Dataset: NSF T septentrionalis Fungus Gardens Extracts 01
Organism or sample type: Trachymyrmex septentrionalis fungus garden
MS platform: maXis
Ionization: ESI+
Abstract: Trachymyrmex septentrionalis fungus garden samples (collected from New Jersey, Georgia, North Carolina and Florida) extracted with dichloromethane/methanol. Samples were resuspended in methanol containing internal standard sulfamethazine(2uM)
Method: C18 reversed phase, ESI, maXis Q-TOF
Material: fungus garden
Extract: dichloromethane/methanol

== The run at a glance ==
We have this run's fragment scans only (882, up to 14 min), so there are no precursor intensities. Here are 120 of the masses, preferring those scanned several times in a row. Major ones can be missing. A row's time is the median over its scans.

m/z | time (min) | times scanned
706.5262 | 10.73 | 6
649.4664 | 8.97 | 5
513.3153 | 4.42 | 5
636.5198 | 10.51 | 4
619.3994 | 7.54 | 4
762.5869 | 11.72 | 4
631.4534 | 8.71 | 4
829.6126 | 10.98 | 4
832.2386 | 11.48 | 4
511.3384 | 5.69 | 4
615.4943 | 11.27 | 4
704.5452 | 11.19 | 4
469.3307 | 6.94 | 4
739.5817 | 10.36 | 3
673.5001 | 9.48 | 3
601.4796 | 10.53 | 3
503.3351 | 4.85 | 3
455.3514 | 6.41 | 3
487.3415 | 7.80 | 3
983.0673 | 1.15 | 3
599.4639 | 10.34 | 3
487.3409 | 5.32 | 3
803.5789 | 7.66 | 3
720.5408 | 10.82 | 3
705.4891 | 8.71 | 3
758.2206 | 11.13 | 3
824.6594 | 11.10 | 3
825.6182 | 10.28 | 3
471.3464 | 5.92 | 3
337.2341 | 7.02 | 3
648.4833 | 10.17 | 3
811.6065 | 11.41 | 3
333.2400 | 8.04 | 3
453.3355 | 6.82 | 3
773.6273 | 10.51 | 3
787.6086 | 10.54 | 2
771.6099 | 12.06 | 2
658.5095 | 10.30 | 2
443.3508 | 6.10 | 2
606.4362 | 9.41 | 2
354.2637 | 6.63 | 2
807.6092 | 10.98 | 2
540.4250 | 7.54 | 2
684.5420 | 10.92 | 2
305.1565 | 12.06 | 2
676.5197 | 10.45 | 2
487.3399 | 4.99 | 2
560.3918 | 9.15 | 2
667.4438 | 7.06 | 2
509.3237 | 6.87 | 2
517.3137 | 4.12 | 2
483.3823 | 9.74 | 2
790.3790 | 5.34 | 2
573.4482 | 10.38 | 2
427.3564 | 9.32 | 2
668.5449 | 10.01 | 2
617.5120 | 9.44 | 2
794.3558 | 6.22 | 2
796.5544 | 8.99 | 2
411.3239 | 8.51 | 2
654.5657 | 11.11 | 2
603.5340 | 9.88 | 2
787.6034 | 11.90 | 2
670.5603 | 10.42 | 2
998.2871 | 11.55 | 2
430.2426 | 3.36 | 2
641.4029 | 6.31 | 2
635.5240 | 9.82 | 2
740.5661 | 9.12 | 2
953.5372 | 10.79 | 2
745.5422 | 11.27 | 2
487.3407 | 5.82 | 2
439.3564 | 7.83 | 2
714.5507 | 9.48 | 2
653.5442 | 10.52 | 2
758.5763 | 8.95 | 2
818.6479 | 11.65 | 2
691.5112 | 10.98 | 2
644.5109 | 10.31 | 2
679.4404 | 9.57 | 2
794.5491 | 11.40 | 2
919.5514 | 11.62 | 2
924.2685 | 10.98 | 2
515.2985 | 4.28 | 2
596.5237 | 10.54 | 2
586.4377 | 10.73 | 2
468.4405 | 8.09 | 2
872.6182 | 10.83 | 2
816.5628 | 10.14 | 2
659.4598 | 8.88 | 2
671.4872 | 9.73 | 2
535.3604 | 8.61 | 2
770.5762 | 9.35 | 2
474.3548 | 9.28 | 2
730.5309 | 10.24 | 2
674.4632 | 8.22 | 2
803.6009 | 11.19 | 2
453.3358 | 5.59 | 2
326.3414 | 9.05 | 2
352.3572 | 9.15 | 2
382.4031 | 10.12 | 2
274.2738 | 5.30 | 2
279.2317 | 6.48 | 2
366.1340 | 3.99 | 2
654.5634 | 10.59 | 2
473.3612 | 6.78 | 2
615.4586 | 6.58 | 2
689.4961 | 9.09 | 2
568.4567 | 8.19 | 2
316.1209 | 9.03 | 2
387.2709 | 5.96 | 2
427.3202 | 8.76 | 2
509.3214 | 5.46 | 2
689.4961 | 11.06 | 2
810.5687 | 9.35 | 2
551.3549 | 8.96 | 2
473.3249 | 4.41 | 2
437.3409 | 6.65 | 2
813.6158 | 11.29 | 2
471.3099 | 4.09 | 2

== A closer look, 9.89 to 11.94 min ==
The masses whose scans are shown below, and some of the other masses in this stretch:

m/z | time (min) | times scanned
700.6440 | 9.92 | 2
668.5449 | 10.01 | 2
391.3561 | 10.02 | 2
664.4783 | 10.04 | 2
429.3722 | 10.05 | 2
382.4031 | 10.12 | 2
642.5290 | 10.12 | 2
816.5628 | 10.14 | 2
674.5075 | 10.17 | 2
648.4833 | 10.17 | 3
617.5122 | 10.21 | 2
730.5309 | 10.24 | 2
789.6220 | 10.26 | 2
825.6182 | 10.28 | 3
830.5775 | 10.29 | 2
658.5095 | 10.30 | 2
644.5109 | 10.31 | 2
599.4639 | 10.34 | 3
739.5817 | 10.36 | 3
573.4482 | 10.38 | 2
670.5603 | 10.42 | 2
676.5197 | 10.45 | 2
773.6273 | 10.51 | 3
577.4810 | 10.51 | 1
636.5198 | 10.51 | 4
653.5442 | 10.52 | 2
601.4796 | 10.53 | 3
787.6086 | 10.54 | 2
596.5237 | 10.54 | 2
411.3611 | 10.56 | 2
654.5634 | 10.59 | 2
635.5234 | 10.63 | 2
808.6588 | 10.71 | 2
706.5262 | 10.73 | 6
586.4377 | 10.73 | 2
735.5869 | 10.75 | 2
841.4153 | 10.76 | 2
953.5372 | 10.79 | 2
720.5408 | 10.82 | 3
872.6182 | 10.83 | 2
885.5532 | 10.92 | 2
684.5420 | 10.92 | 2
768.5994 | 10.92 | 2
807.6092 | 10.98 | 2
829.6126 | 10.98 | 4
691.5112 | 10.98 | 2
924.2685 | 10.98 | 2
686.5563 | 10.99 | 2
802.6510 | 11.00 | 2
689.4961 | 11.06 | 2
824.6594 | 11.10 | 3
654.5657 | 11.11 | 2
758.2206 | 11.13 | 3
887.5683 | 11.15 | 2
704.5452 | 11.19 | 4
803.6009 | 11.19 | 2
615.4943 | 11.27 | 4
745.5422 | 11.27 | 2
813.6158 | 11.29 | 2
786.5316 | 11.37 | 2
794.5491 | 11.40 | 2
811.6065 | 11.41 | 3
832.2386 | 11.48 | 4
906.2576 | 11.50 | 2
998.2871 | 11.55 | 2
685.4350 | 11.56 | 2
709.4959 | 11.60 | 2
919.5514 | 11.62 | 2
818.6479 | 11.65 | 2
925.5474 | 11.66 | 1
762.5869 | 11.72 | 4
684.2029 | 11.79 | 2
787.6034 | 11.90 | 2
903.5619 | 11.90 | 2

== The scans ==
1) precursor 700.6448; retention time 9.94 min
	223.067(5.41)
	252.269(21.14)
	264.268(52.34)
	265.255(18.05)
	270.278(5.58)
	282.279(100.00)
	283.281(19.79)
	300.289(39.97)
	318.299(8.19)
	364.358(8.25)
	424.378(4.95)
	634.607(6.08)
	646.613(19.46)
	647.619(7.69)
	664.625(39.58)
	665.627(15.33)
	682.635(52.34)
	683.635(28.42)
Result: Likely formula C42H85NO6 ([M+H]+, ion C42H86NO6+). Class: Sphingolipids.
Peak assignments:
m/z 252.269 C17H34N+
m/z 264.268 C18H34N+
m/z 270.278 C17H36NO+
m/z 282.279 C18H36NO+
m/z 300.289 C18H38NO2+
m/z 318.299 C18H40NO3+
m/z 364.358 C24H46NO+
m/z 646.613 C42H80NO3+
m/z 664.625 C42H82NO4+
m/z 682.635 C42H84NO5+

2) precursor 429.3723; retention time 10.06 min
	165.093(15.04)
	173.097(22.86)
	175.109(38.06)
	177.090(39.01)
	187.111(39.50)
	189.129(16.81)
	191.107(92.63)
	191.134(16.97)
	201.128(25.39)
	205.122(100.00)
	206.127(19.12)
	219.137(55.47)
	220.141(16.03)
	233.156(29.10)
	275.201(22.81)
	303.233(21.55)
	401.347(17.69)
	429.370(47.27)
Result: Ion formula C29H49O2+; adduct and structure open.
Peak assignments:
m/z 173.097 C12H13O+
m/z 177.090 C11H13O2+
m/z 191.107 C12H15O2+
m/z 205.122 C13H17O2+
m/z 219.137 C14H19O2+
m/z 275.201 C18H27O2+
m/z 429.370 C29H49O2+ (precursor)

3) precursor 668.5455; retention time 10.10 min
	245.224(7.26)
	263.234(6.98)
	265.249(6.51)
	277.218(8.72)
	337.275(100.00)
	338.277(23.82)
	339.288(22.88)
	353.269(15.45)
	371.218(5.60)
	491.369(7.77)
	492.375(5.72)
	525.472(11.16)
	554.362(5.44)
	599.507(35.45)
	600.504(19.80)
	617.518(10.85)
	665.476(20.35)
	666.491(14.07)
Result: Ion formula probably C39H74NO7+.
Peak assignments:
m/z 337.275 C24H35N+•
m/z 339.288 C21H39O3+
m/z 353.269 C21H37O4+

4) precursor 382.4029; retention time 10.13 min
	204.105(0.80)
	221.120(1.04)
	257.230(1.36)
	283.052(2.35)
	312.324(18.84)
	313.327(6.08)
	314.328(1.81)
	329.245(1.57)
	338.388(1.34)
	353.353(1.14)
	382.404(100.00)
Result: Ion formula probably C25H52NO+. A better scan would help confirm this.

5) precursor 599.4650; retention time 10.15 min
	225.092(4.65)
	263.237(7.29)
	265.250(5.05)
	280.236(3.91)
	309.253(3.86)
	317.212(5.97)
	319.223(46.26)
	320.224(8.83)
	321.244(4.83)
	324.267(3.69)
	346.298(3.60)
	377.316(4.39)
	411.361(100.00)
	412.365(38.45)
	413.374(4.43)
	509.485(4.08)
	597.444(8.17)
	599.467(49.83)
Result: Ion formula probably C38H63O5+. A better scan would help confirm this.
Peak assignments:
m/z 225.092 C15H13O2+
m/z 263.237 C18H31O+
m/z 317.212 C20H29O3+
m/z 411.361 C29H47O+
m/z 599.467 C38H63O5+ (precursor)

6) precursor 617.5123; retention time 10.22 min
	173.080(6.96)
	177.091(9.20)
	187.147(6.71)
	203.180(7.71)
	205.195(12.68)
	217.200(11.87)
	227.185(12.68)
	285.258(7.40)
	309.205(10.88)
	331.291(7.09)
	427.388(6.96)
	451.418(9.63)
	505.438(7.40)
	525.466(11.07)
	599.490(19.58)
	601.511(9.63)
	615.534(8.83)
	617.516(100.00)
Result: Ion formula probably C39H69O5+.

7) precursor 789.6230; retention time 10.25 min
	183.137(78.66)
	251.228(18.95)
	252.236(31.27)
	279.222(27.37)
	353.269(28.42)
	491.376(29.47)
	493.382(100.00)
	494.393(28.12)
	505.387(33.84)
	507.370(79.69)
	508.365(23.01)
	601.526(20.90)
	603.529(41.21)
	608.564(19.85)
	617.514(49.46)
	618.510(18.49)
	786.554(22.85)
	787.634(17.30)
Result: Ion formula probably C48H85O8+.

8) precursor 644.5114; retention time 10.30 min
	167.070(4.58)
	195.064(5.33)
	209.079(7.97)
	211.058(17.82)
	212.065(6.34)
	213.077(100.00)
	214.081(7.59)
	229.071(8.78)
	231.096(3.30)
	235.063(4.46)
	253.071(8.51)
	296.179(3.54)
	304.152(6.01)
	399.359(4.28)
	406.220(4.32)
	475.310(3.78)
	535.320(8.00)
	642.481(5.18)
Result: Ion formula probably C36H70NO8+. A better scan would help confirm this.

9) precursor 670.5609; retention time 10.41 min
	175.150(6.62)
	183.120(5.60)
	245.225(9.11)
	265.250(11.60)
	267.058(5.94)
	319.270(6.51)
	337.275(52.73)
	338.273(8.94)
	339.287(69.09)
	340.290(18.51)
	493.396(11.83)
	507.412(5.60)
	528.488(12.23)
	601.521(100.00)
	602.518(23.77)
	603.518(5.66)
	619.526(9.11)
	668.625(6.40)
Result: Ion formula C39H76NO7+; adduct and structure open.

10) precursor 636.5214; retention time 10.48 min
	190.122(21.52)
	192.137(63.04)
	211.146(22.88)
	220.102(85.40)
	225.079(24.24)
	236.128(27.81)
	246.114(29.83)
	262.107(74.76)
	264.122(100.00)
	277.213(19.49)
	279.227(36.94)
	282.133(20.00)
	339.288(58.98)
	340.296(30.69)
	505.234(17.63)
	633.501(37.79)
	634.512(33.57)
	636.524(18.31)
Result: Ion formula probably C38H70NO6+. A better scan would help confirm this.

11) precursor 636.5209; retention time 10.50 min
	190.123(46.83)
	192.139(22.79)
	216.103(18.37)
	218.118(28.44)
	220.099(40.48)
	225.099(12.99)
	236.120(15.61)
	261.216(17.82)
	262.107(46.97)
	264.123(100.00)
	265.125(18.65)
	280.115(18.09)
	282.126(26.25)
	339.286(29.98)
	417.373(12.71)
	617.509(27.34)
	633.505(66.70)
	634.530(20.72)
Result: Ion formula probably C38H70NO6+. A better scan would help confirm this.

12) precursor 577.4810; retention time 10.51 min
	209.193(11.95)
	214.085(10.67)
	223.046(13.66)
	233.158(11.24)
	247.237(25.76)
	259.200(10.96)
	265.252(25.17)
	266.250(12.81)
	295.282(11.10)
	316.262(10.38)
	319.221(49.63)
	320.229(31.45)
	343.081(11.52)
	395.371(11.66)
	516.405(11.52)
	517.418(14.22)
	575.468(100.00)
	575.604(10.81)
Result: Ion formula probably C36H65O5+. Much of the strong signal is not assigned to this ion.

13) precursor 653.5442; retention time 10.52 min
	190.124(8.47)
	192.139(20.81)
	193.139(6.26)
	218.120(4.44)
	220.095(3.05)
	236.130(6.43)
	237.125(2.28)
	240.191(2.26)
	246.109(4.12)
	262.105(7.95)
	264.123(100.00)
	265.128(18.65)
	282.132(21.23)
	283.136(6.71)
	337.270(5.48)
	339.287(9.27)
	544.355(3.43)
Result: Ion formula probably C38H73N2O6+. Another ion of the same compound would help confirm this.
Peak assignments:
m/z 192.139 C12H18NO+
m/z 264.123 C14H18NO4+
m/z 282.132 C14H20NO5+
m/z 337.270 C16H37N2O5+

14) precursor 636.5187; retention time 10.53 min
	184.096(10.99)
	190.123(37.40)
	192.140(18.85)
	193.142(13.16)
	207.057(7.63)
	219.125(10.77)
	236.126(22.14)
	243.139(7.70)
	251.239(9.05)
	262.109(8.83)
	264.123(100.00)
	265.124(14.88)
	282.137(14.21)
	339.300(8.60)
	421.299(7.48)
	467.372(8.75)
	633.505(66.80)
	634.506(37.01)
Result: Ion formula probably C38H70NO6+.
Peak assignments:
m/z 184.096 C9H14NO3+
m/z 190.123 C12H16NO+
m/z 193.142 C9H21O4+
m/z 219.125 C13H17NO2+•
m/z 264.123 C14H18NO4+
m/z 467.372 C28H51O5+

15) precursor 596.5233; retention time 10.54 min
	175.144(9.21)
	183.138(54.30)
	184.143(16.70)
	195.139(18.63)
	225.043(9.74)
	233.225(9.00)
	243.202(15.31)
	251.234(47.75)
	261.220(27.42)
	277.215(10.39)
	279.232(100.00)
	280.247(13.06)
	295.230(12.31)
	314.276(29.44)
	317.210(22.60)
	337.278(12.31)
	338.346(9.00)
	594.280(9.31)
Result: Ion formula probably C36H70NO5+.
Peak assignments:
m/z 183.138 C11H19O2+
m/z 233.225 C17H29+
m/z 261.220 C18H29O+
m/z 277.215 C18H29O2+
m/z 279.232 C18H31O2+
m/z 295.230 C21H29N+•
m/z 317.210 C20H29O3+

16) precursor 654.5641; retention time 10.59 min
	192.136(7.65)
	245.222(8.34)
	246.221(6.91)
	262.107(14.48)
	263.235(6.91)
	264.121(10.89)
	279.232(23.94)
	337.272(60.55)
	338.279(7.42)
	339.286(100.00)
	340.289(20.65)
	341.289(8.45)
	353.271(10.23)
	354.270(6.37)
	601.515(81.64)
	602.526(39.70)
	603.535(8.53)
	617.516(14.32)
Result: Ion formula probably C39H76NO6+. A better scan would help confirm this.

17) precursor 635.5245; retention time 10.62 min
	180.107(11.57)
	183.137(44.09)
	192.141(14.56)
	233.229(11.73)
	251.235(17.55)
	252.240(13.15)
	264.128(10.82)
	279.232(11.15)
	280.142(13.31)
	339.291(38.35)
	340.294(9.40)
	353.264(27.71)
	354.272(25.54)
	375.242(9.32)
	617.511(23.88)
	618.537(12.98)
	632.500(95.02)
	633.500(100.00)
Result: Ion formula C39H71O6+; adduct and structure open.

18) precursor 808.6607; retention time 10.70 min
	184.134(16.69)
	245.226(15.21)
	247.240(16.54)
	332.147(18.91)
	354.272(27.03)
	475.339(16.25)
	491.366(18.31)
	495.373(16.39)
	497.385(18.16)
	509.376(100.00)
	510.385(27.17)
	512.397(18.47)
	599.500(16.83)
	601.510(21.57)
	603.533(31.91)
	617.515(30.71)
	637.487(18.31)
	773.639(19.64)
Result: Ion formula probably C48H90NO8+. Another ion of the same compound would help confirm this.

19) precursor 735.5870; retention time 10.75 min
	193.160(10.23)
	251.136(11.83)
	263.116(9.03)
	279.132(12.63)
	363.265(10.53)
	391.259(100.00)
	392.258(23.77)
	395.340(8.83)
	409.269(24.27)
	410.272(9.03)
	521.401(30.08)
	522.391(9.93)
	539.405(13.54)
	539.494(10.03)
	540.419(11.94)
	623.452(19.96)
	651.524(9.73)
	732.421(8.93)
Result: Ion formula probably C43H79N2O7+.
Peak assignments:
m/z 363.265 C21H35N2O3+
m/z 391.259 C22H35N2O4+
m/z 392.258 C26H34NO2+
m/z 409.269 C22H37N2O5+
m/z 539.405 C30H55N2O6+
m/z 539.494 C36H63N2O+

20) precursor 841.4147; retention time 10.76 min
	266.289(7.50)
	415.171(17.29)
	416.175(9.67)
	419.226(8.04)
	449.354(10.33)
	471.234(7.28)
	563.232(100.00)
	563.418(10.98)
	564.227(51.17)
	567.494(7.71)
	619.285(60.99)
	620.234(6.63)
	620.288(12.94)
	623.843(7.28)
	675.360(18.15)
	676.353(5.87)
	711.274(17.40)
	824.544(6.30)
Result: Ion formula probably C49H61O12+. A better scan would help confirm this.

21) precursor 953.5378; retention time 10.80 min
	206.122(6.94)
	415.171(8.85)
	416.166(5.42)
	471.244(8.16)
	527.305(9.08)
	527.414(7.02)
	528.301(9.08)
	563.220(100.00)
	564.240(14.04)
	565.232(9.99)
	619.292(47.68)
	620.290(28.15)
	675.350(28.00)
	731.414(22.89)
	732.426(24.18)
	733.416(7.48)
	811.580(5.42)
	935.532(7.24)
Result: Ion formula probably C56H74N4NaO8+. Another ion of the same compound would help confirm this.
Peak assignments:
m/z 528.301 C36H38N3O+
m/z 563.220 C37H32NaO4+
m/z 564.240 C35H34NO6+
m/z 620.290 C39H39N3NaO3+
m/z 675.350 C39H48N4NaO5+
m/z 935.532 C56H72N4NaO7+

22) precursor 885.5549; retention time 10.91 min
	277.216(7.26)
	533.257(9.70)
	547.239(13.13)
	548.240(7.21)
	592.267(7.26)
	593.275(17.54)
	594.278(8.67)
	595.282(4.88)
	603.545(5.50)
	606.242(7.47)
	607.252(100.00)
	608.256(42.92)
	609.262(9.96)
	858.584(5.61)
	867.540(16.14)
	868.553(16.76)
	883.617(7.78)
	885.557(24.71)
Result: Ion formula probably C55H73N4O6+. A better scan would help confirm this.
Possible structures for C55H72N4O6 [M+H]+ (probability):
Pheophytin-b, C=Cc1c(C)c2cc3nc(c4c5[nH]c(cc6nc(cc1[nH]2)C(C=O)=C6CC)c(C)c5C(=O)C4C(=O)OC)C(CCC(=O)OCC=C(C)CCCC(C)CCCC(C)CCCC(C)C)C3C, p=14%
C=CC1=C(C)c2cc3[nH]c(c4c5nc(cc6[nH]c(cc1n2)c(C=O)c6CC)C(C)=C5C(=O)C4C(=O)OC)C(CCC(=O)OCC=C(C)CCCC(C)CCCC(C)CCCC(C)C)C3C, p=9%
CCC1=C(C)c2cc3[nH]c(cc4nc(c5c6[nH]c(cc1n2)c(C)c6C(O)=C5C(=O)OC)C(CCC(=O)OCC=C(C)CCCC(C)CCCC(C)CCCC(C)C)=C4C)c(C)c3C(C)=O, p=3%
something else, p=74%
Peak assignments:
m/z 277.216 C18H29O2+
m/z 592.267 C37H38NO6+
m/z 593.275 C35H37N4O5+
m/z 607.252 C35H35N4O6+
m/z 867.540 C55H71N4O5+
m/z 868.553 C55H72N4O5+•
m/z 885.557 C55H73N4O6+ (precursor)

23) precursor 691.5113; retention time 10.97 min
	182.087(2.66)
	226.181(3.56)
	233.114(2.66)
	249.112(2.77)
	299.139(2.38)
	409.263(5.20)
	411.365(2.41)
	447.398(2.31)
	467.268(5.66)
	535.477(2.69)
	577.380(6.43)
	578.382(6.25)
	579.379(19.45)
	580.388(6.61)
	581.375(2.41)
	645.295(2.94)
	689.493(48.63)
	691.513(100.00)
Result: Ion formula probably C39H72NaO8+. Another ion of the same compound would help confirm this.

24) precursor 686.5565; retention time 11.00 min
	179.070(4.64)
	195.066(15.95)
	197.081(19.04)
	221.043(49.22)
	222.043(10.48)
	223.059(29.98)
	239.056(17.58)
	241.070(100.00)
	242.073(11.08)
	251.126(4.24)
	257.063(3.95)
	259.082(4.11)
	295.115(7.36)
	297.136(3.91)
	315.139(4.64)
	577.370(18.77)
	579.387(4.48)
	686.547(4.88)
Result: Ion formula probably C39H76NO8+. A better scan would help confirm this.
Peak assignments:
m/z 179.070 C10H11O3+
m/z 195.066 C10H11O4+
m/z 197.081 C10H13O4+
m/z 221.043 C11H9O5+
m/z 223.059 C11H11O5+
m/z 239.056 C11H11O6+
m/z 241.070 C11H13O6+
m/z 259.082 C11H15O7+

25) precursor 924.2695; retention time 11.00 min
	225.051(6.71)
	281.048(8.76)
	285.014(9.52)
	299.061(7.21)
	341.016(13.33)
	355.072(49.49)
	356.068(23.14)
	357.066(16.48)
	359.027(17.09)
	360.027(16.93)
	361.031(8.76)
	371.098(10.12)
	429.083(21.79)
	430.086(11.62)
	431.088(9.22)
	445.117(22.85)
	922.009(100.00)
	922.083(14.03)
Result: Likely siloxane background ion.

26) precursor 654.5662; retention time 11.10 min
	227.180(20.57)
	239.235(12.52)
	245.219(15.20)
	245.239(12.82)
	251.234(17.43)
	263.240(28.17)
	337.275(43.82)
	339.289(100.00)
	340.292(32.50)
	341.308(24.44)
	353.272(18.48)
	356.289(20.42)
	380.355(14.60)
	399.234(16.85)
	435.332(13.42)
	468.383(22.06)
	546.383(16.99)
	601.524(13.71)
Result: Ion formula probably C39H76NO6+.

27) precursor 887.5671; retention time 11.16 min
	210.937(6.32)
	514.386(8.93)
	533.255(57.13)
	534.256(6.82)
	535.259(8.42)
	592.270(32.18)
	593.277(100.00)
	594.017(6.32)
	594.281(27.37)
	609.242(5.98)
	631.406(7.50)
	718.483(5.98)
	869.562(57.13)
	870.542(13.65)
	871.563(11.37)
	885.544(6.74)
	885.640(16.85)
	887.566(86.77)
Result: Likely formula C55H74N4O6 ([M+H]+, ion C55H75N4O6+). Class: Tetrapyrroles and derivatives.
Peak assignments:
m/z 514.386 C27H52N3O6+
m/z 533.255 C33H33N4O3+
m/z 592.270 C37H38NO6+
m/z 593.277 C35H37N4O5+
m/z 718.483 C48H64NO4+
m/z 870.542 C55H72N3O6+
m/z 887.566 C55H75N4O6+ (precursor)

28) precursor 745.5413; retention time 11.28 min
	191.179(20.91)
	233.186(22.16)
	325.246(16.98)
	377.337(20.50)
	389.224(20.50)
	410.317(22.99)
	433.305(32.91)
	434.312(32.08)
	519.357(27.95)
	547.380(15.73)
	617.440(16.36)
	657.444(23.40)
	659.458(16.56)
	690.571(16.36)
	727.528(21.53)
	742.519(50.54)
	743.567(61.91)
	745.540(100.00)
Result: Neutral losses: H2O to 727.528.

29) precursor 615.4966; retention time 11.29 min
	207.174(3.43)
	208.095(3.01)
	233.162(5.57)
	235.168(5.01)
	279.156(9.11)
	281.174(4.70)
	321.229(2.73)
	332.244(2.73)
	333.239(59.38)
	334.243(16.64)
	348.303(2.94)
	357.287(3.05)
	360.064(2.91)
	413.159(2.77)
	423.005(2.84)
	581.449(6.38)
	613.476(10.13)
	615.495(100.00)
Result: Ion formula probably C37H68NaO5+.
Peak assignments:
m/z 207.174 C14H23O+
m/z 235.168 C15H23O2+
m/z 279.156 C14H24NaO4+
m/z 281.174 C16H25O4+
m/z 333.239 C19H34NaO3+
m/z 615.495 C37H68NaO5+ (precursor)

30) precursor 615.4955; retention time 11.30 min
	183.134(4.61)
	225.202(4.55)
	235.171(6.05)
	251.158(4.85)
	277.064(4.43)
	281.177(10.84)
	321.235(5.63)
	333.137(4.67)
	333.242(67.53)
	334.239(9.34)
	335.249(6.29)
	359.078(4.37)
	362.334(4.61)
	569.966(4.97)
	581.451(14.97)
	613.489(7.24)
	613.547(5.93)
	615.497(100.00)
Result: Ion formula probably C37H68NaO5+.
Peak assignments:
m/z 333.242 C21H33O3+
m/z 615.497 C37H68NaO5+ (precursor)

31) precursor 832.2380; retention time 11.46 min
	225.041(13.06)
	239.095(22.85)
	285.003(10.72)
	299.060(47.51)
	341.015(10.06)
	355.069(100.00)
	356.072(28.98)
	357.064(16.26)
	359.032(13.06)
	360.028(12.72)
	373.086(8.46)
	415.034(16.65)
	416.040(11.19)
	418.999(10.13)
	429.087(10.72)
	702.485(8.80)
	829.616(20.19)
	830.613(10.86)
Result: Likely siloxane background ion. A better scan would help confirm this.

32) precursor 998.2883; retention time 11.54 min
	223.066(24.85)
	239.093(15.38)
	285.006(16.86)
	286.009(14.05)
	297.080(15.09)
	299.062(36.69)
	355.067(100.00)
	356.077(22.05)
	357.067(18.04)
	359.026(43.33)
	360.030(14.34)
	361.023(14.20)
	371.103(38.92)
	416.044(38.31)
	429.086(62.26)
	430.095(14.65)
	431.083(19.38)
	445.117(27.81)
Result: Likely siloxane background ion.

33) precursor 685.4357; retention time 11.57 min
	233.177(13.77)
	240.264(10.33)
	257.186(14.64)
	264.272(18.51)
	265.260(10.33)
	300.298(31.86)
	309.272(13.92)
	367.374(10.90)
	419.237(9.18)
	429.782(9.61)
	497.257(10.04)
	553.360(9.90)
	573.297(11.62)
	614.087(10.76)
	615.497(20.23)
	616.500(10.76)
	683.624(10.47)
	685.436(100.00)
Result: Ion formula probably C42H63NaO4P+. Another ion of the same compound would help confirm this.

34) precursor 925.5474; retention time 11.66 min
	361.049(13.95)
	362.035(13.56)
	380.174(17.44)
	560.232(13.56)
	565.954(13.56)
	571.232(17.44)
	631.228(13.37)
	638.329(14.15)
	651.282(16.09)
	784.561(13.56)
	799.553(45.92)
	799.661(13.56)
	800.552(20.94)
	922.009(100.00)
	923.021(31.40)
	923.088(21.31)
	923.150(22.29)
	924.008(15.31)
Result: Ion formula probably C55H74N4NaO7+. A better scan would help confirm this.
Peak assignments:
m/z 631.228 C35H34N3NaO7+•
m/z 638.329 C43H44NO4+
m/z 799.553 C52H71N4O3+
m/z 800.552 C54H71N3NaO+

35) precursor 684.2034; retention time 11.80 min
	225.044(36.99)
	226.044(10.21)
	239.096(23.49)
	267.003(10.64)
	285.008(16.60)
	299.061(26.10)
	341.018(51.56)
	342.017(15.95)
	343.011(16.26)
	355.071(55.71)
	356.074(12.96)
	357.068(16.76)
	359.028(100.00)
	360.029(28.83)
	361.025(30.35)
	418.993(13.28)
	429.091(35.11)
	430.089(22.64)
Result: Likely siloxane background ion.

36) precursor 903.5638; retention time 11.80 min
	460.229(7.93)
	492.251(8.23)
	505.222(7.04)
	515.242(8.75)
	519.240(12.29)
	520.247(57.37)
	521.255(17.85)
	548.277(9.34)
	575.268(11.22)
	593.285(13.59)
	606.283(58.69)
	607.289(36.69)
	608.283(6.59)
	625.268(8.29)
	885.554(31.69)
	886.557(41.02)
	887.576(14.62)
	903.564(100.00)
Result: Ion formula probably C55H75N4O7+. A better scan would help confirm this.
Peak assignments:
m/z 460.229 C23H32N4O6+•
m/z 520.247 C34H34NO4+
m/z 575.268 C37H37NO5+•
m/z 606.283 C38H40NO6+
m/z 607.289 C36H39N4O5+
m/z 625.268 C35H37N4O7+
m/z 885.554 C55H73N4O6+
m/z 886.557 C55H74N4O6+•
m/z 903.564 C55H75N4O7+ (precursor)

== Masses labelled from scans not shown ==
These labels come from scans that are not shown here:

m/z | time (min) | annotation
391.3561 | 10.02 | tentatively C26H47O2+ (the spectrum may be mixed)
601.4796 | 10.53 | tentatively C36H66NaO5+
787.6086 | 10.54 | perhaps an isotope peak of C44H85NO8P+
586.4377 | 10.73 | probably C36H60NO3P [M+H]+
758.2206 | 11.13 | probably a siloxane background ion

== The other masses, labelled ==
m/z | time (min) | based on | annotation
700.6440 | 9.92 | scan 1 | probably C42H85NO6 [M+H]+
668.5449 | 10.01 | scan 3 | tentatively C39H74NO7+
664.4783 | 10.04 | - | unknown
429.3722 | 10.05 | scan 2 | C29H49O2+
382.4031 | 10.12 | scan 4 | tentatively C25H52NO+
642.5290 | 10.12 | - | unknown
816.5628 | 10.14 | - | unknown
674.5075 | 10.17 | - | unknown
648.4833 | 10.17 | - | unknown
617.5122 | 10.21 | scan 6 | tentatively C39H69O5+
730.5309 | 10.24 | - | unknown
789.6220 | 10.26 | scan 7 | tentatively C48H85O8+
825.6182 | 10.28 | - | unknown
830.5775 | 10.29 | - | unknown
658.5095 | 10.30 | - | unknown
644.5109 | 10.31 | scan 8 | tentatively C36H70NO8+
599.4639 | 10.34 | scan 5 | tentatively C38H63O5+
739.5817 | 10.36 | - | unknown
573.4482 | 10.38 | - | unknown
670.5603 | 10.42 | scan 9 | probably C39H76NO7+
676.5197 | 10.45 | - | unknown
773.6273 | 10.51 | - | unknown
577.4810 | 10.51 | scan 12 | tentatively C36H65O5+ (the spectrum may be mixed)
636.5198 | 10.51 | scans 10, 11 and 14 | tentatively C38H70NO6+
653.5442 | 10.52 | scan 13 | tentatively C38H73N2O6+
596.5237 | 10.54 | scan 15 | tentatively C36H70NO5+
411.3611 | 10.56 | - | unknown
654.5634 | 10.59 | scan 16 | tentatively C39H76NO6+
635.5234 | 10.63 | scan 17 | probably C39H71O6+
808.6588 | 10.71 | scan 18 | tentatively C48H90NO8+
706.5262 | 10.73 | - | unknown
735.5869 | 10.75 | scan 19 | tentatively C43H79N2O7+
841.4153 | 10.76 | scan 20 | tentatively C49H61O12+
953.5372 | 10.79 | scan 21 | tentatively C56H74N4NaO8+
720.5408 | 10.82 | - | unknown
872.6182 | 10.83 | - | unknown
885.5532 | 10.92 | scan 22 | tentatively C55H73N4O6+
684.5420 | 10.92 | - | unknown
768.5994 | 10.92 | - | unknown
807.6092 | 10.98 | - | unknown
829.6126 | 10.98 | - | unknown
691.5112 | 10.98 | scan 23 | tentatively C39H72NaO8+
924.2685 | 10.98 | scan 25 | probably a siloxane background ion
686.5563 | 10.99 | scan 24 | tentatively C39H76NO8+
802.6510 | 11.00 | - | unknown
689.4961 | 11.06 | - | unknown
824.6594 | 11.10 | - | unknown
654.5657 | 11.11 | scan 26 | tentatively C39H76NO6+
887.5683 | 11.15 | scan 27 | probably C55H74N4O6 [M+H]+
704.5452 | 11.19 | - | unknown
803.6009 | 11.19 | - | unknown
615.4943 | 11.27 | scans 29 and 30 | tentatively C37H68NaO5+
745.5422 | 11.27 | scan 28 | unknown
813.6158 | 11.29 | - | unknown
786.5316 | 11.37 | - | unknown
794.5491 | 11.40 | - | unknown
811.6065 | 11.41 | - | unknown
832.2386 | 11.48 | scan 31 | probably a siloxane background ion
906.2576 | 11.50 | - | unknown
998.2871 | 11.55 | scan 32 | probably a siloxane background ion
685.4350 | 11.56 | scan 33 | tentatively C42H63NaO4P+
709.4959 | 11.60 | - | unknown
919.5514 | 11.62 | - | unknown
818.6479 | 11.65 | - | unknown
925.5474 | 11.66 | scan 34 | tentatively C55H74N4NaO7+
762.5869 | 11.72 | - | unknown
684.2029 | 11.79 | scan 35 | probably a siloxane background ion
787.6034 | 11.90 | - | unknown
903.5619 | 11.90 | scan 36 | tentatively C55H75N4O7+